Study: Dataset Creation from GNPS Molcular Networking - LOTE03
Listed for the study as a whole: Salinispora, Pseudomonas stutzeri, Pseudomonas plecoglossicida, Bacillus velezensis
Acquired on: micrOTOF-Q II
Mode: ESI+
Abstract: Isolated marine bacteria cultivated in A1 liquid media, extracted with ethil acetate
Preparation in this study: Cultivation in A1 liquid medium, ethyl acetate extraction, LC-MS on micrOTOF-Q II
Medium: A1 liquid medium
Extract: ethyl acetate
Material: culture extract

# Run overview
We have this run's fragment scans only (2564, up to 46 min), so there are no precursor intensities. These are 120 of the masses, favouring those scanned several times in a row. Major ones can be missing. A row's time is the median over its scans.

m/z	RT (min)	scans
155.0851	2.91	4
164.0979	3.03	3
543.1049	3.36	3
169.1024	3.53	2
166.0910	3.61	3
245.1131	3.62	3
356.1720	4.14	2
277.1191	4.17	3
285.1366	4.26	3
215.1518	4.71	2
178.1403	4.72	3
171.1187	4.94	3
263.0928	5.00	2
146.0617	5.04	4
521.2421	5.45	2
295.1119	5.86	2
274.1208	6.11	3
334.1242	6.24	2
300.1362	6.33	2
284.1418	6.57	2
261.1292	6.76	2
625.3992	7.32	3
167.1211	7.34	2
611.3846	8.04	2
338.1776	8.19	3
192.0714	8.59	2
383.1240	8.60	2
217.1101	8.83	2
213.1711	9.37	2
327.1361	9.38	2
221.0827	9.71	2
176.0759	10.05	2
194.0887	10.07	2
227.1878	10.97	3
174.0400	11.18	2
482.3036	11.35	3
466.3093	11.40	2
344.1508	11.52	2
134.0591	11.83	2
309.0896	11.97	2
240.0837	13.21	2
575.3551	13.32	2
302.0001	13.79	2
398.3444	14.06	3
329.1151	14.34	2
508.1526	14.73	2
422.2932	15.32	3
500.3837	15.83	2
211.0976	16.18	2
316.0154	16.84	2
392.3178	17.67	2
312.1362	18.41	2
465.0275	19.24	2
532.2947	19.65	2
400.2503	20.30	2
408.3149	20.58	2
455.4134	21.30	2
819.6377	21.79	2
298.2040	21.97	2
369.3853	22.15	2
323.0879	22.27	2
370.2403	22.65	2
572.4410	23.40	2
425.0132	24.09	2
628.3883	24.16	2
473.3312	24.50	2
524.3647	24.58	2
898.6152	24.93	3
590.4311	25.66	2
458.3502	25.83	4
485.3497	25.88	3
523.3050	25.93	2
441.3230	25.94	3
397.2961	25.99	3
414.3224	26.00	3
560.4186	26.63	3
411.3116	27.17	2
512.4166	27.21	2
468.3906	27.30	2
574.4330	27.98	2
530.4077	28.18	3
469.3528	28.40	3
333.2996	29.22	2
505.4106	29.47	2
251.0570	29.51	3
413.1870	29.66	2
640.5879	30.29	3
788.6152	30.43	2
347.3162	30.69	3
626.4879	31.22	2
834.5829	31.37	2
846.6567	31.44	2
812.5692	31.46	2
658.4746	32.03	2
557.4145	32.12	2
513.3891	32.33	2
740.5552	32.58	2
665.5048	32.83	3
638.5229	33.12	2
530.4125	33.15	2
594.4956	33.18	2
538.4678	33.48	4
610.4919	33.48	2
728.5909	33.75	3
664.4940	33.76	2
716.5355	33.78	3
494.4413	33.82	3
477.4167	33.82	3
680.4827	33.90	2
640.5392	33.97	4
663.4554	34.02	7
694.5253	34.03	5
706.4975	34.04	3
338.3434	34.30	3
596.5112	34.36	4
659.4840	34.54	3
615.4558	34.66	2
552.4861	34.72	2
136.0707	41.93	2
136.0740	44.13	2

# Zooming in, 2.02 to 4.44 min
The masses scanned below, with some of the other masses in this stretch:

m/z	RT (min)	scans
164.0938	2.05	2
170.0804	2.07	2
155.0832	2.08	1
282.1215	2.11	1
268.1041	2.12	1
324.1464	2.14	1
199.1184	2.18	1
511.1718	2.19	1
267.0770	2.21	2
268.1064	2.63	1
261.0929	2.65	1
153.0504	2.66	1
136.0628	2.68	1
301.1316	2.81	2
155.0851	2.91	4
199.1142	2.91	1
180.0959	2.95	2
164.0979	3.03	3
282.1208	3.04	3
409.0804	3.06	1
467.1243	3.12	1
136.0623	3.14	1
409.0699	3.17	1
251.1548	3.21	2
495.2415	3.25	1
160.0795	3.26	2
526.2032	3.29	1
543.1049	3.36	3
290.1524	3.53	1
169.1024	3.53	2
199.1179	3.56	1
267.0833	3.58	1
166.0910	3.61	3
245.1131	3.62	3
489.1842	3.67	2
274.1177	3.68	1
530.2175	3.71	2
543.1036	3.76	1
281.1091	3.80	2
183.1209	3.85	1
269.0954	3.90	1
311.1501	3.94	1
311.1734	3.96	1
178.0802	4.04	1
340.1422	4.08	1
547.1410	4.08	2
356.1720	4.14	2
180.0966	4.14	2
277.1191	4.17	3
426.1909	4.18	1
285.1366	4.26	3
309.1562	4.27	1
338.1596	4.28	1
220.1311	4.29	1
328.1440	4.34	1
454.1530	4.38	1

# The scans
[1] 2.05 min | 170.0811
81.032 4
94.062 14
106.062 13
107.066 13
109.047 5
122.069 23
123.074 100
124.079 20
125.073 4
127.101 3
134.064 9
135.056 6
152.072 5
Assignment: The ion is C8H12NO3+. A better scan would help confirm this. Some main peaks are unassigned, so the spectrum may be mixed.

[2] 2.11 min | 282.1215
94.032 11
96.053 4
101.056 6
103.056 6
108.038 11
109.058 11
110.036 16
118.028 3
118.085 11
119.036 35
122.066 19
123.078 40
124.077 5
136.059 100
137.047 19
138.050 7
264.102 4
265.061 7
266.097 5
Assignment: Fragments: 137.047 C5H5N4O+, 124.077 C7H10NO+, 103.056 C8H7+. Ion C11H16N5O4+, likely [M+H]+ of C11H15N5O4; structure open. (p = 0.93).
Ranked candidates for C11H15N5O4 [M+H]+:
- 0.11 3'-O-Methyladenosine, COC1C(CO)OC(n2cnc3c(N)ncnc32)C1O
- 0.04 CC1(O)C(CO)OC(n2cnc3c(N)ncnc32)C1O
- 0.85 something else

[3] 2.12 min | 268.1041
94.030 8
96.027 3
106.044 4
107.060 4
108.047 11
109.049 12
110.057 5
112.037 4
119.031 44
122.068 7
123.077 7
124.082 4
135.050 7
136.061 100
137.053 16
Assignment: Neutral losses: C5H8O4 to 136.061. Ion C10H14N5O4+, likely [M+H]+ of C10H13N5O4; structure open. A better scan would help confirm this. (p = 0.87).
Ranked candidates for C10H13N5O4 [M+H]+:
- 0.18 Adenosine, Nc1ncnc2c1ncn2C1OC(CO)C(O)C1O
- 0.03 2-(hydroxymethyl)-5-(2-imino-1H-purin-9-yl)oxolane-3,4-diol, N=c1nc2c(c[nH]1)ncn2C1OC(CO)C(O)C1O
- 0.79 something else

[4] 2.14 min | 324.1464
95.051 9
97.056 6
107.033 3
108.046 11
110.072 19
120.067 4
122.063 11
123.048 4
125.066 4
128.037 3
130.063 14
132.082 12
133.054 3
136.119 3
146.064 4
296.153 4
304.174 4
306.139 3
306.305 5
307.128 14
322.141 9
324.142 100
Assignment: Neutral losses: CO to 296.153. Fragments with one fitting formula: 107.033 C3H7O4+, 95.051 C6H7O+. No confident formula. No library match.

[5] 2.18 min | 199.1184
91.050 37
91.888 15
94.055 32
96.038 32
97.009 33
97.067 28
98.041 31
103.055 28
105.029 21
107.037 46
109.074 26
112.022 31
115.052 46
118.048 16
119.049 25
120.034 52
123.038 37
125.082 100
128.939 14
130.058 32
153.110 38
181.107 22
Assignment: Neutral losses: H2O to 181.107. No confident formula. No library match.

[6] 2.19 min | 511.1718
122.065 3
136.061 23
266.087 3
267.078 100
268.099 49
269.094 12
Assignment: Tentative formulas, best first: C24H28N2NaO9+ 0.10. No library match.

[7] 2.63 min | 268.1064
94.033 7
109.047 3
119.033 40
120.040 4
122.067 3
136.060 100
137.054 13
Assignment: Ion C10H14N5O4+, likely [M+H]+ of C10H13N5O4; structure open. (p = 1.00)

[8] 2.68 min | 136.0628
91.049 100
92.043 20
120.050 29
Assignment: The ion is C5H6N5+. A better scan would help confirm this. Some main peaks are unassigned, so the spectrum may be mixed.

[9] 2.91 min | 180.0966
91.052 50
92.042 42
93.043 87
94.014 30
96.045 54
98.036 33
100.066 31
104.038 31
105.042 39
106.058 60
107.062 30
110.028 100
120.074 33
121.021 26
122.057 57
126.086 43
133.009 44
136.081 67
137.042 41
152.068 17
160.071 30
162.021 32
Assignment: Neutral losses: C3H9N to 121.021, C2H4O2 to 120.074. No confident formula. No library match.

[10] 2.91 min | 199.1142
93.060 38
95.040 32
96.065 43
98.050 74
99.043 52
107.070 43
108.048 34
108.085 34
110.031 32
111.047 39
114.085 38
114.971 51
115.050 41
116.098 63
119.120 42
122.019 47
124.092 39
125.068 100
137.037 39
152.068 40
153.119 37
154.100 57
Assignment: No confident formula. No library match.

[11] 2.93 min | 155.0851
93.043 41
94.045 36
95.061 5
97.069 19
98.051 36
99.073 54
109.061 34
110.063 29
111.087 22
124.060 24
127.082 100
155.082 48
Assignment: Neutral losses: CH3NO to 110.063. No confident formula. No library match.

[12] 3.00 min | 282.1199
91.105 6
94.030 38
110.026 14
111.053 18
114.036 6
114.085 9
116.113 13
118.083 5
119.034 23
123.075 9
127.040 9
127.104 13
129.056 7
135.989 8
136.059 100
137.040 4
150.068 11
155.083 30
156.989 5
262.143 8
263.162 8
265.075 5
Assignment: Ion C11H16N5O4+, likely [M+H]+ of C11H15N5O4; structure open. A better scan would help confirm this. (p = 0.75)

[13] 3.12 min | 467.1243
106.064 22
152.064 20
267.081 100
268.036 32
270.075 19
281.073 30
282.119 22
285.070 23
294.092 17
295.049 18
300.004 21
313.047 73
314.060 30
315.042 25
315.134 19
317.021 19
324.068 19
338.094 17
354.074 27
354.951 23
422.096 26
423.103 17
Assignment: Tentative formulas, best first: C19H23N4O8S+ 0.14. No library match.

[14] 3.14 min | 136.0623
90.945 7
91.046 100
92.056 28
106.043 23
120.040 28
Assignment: Best ion formula, uncertain: C5H6N5+. Some main peaks are unassigned, so the spectrum may be mixed.

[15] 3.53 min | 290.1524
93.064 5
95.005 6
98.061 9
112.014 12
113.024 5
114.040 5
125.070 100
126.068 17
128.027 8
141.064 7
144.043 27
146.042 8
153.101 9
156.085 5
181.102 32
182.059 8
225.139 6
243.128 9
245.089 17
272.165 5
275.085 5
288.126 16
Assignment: Fragments with one fitting formula: 113.024 C5H5O3+. Tentative formulas, best first: C15H20N3O3+ 0.21. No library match.

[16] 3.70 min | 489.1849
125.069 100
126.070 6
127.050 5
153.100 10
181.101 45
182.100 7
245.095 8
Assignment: Fragments: 182.100 C10H16NS+, 127.050 C5H7N2O2+. Best ion formula, uncertain: C20H33N4O6S2+. (p = 0.81)

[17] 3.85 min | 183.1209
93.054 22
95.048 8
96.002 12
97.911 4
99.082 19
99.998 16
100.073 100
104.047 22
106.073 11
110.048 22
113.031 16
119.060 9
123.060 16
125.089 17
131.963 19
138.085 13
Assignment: Fragments with one fitting formula: 93.054 C3H9O3+. No confident formula. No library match.

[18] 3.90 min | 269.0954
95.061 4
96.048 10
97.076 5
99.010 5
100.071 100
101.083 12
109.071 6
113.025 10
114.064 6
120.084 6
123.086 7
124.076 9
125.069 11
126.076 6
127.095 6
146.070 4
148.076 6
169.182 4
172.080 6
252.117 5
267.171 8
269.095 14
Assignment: Fragments with one fitting formula: 113.025 C5H5O3+, 97.076 C5H9N2+. No confident formula. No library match.

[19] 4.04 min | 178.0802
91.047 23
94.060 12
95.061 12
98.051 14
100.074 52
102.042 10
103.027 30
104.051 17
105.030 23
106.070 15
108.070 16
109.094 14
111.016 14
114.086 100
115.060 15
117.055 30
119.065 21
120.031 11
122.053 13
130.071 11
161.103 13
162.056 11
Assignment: No confident formula. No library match.

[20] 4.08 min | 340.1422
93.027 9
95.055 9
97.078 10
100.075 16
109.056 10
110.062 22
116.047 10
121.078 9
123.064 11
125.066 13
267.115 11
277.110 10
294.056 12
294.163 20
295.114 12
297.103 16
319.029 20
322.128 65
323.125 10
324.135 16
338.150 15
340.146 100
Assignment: Neutral losses: H2O to 322.128. Fragments with one fitting formula: 110.062 C6H8NO+, 97.078 C5H9N2+. No confident formula. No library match.

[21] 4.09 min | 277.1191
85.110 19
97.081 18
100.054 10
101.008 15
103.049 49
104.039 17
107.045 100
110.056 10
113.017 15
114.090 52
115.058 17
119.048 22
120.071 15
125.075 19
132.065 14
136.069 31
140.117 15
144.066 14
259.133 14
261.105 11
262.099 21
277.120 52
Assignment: Fragment formulas: 144.066 C6H10NO3+, 132.065 C5H10NO3+, 107.045 C2H7N2O3+, 103.049 C3H7N2O2+. Best ion formula, uncertain: C14H17N2O4+.

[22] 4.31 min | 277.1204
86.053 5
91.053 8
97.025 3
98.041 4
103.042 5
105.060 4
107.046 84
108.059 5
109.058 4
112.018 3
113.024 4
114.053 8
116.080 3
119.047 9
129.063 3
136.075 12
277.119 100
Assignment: [M+H]+ of C14H16N2O4; a weak lead is cyclo(3-Hydroxy-Pro-Tyr), O=C1NC(Cc2ccc(O)cc2)C(=O)N2CC(O)CC12 or something close to it. (p = 0.51). Class: Carboxylic acids and derivatives. A better scan would help confirm this.
Ranked candidates for C14H16N2O4 [M+H]+:
- 0.39 cyclo(3-Hydroxy-Pro-Tyr), O=C1NC(Cc2ccc(O)cc2)C(=O)N2CC(O)CC12
- 0.61 something else

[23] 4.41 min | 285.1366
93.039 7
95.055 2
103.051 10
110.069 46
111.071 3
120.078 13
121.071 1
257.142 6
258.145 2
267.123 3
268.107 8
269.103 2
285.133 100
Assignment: Neutral losses: NH3 to 268.107, CO to 257.142. Assigned product ions: 120.078 C3H10N3O2+, 103.051 C3H7N2O2+. Best ion formula, uncertain: C15H17N4O2+.

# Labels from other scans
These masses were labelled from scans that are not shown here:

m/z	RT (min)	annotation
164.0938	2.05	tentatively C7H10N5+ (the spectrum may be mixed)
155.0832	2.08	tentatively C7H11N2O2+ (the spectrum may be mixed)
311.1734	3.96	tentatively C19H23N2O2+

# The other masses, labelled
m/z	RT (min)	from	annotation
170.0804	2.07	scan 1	probably C8H12NO3+ (the spectrum may be mixed)
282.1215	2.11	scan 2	probably C11H15N5O4 [M+H]+
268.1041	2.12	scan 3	probably C10H13N5O4 [M+H]+
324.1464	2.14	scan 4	unlabelled
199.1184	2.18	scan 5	unlabelled
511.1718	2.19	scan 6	unlabelled
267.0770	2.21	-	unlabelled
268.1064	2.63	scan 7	probably C10H13N5O4 [M+H]+
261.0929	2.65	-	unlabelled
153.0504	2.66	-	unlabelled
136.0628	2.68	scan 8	probably C5H6N5+ (the spectrum may be mixed)
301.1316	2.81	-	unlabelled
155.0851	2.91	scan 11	unlabelled
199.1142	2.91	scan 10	unlabelled
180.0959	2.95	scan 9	unlabelled
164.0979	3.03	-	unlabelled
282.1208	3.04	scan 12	probably C11H15N5O4 [M+H]+
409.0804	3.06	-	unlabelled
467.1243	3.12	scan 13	unlabelled
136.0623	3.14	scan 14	tentatively C5H6N5+ (the spectrum may be mixed)
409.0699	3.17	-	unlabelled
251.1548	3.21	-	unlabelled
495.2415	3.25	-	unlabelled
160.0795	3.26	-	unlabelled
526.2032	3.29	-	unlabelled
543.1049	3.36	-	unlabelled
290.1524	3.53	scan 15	unlabelled
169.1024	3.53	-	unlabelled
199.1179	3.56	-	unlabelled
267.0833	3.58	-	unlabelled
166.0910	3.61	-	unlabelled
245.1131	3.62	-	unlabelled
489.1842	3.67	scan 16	tentatively C20H33N4O6S2+
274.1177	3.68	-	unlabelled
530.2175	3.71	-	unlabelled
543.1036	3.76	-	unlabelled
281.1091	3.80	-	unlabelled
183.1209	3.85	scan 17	unlabelled
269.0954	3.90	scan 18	unlabelled
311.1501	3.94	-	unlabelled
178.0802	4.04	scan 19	unlabelled
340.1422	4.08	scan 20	unlabelled
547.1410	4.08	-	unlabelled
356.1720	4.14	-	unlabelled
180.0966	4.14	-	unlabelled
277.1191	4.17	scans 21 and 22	tentatively cyclo(3-Hydroxy-Pro-Tyr) or an isomer, C14H16N2O4 [M+H]+
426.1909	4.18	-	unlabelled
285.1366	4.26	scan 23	tentatively C15H17N4O2+
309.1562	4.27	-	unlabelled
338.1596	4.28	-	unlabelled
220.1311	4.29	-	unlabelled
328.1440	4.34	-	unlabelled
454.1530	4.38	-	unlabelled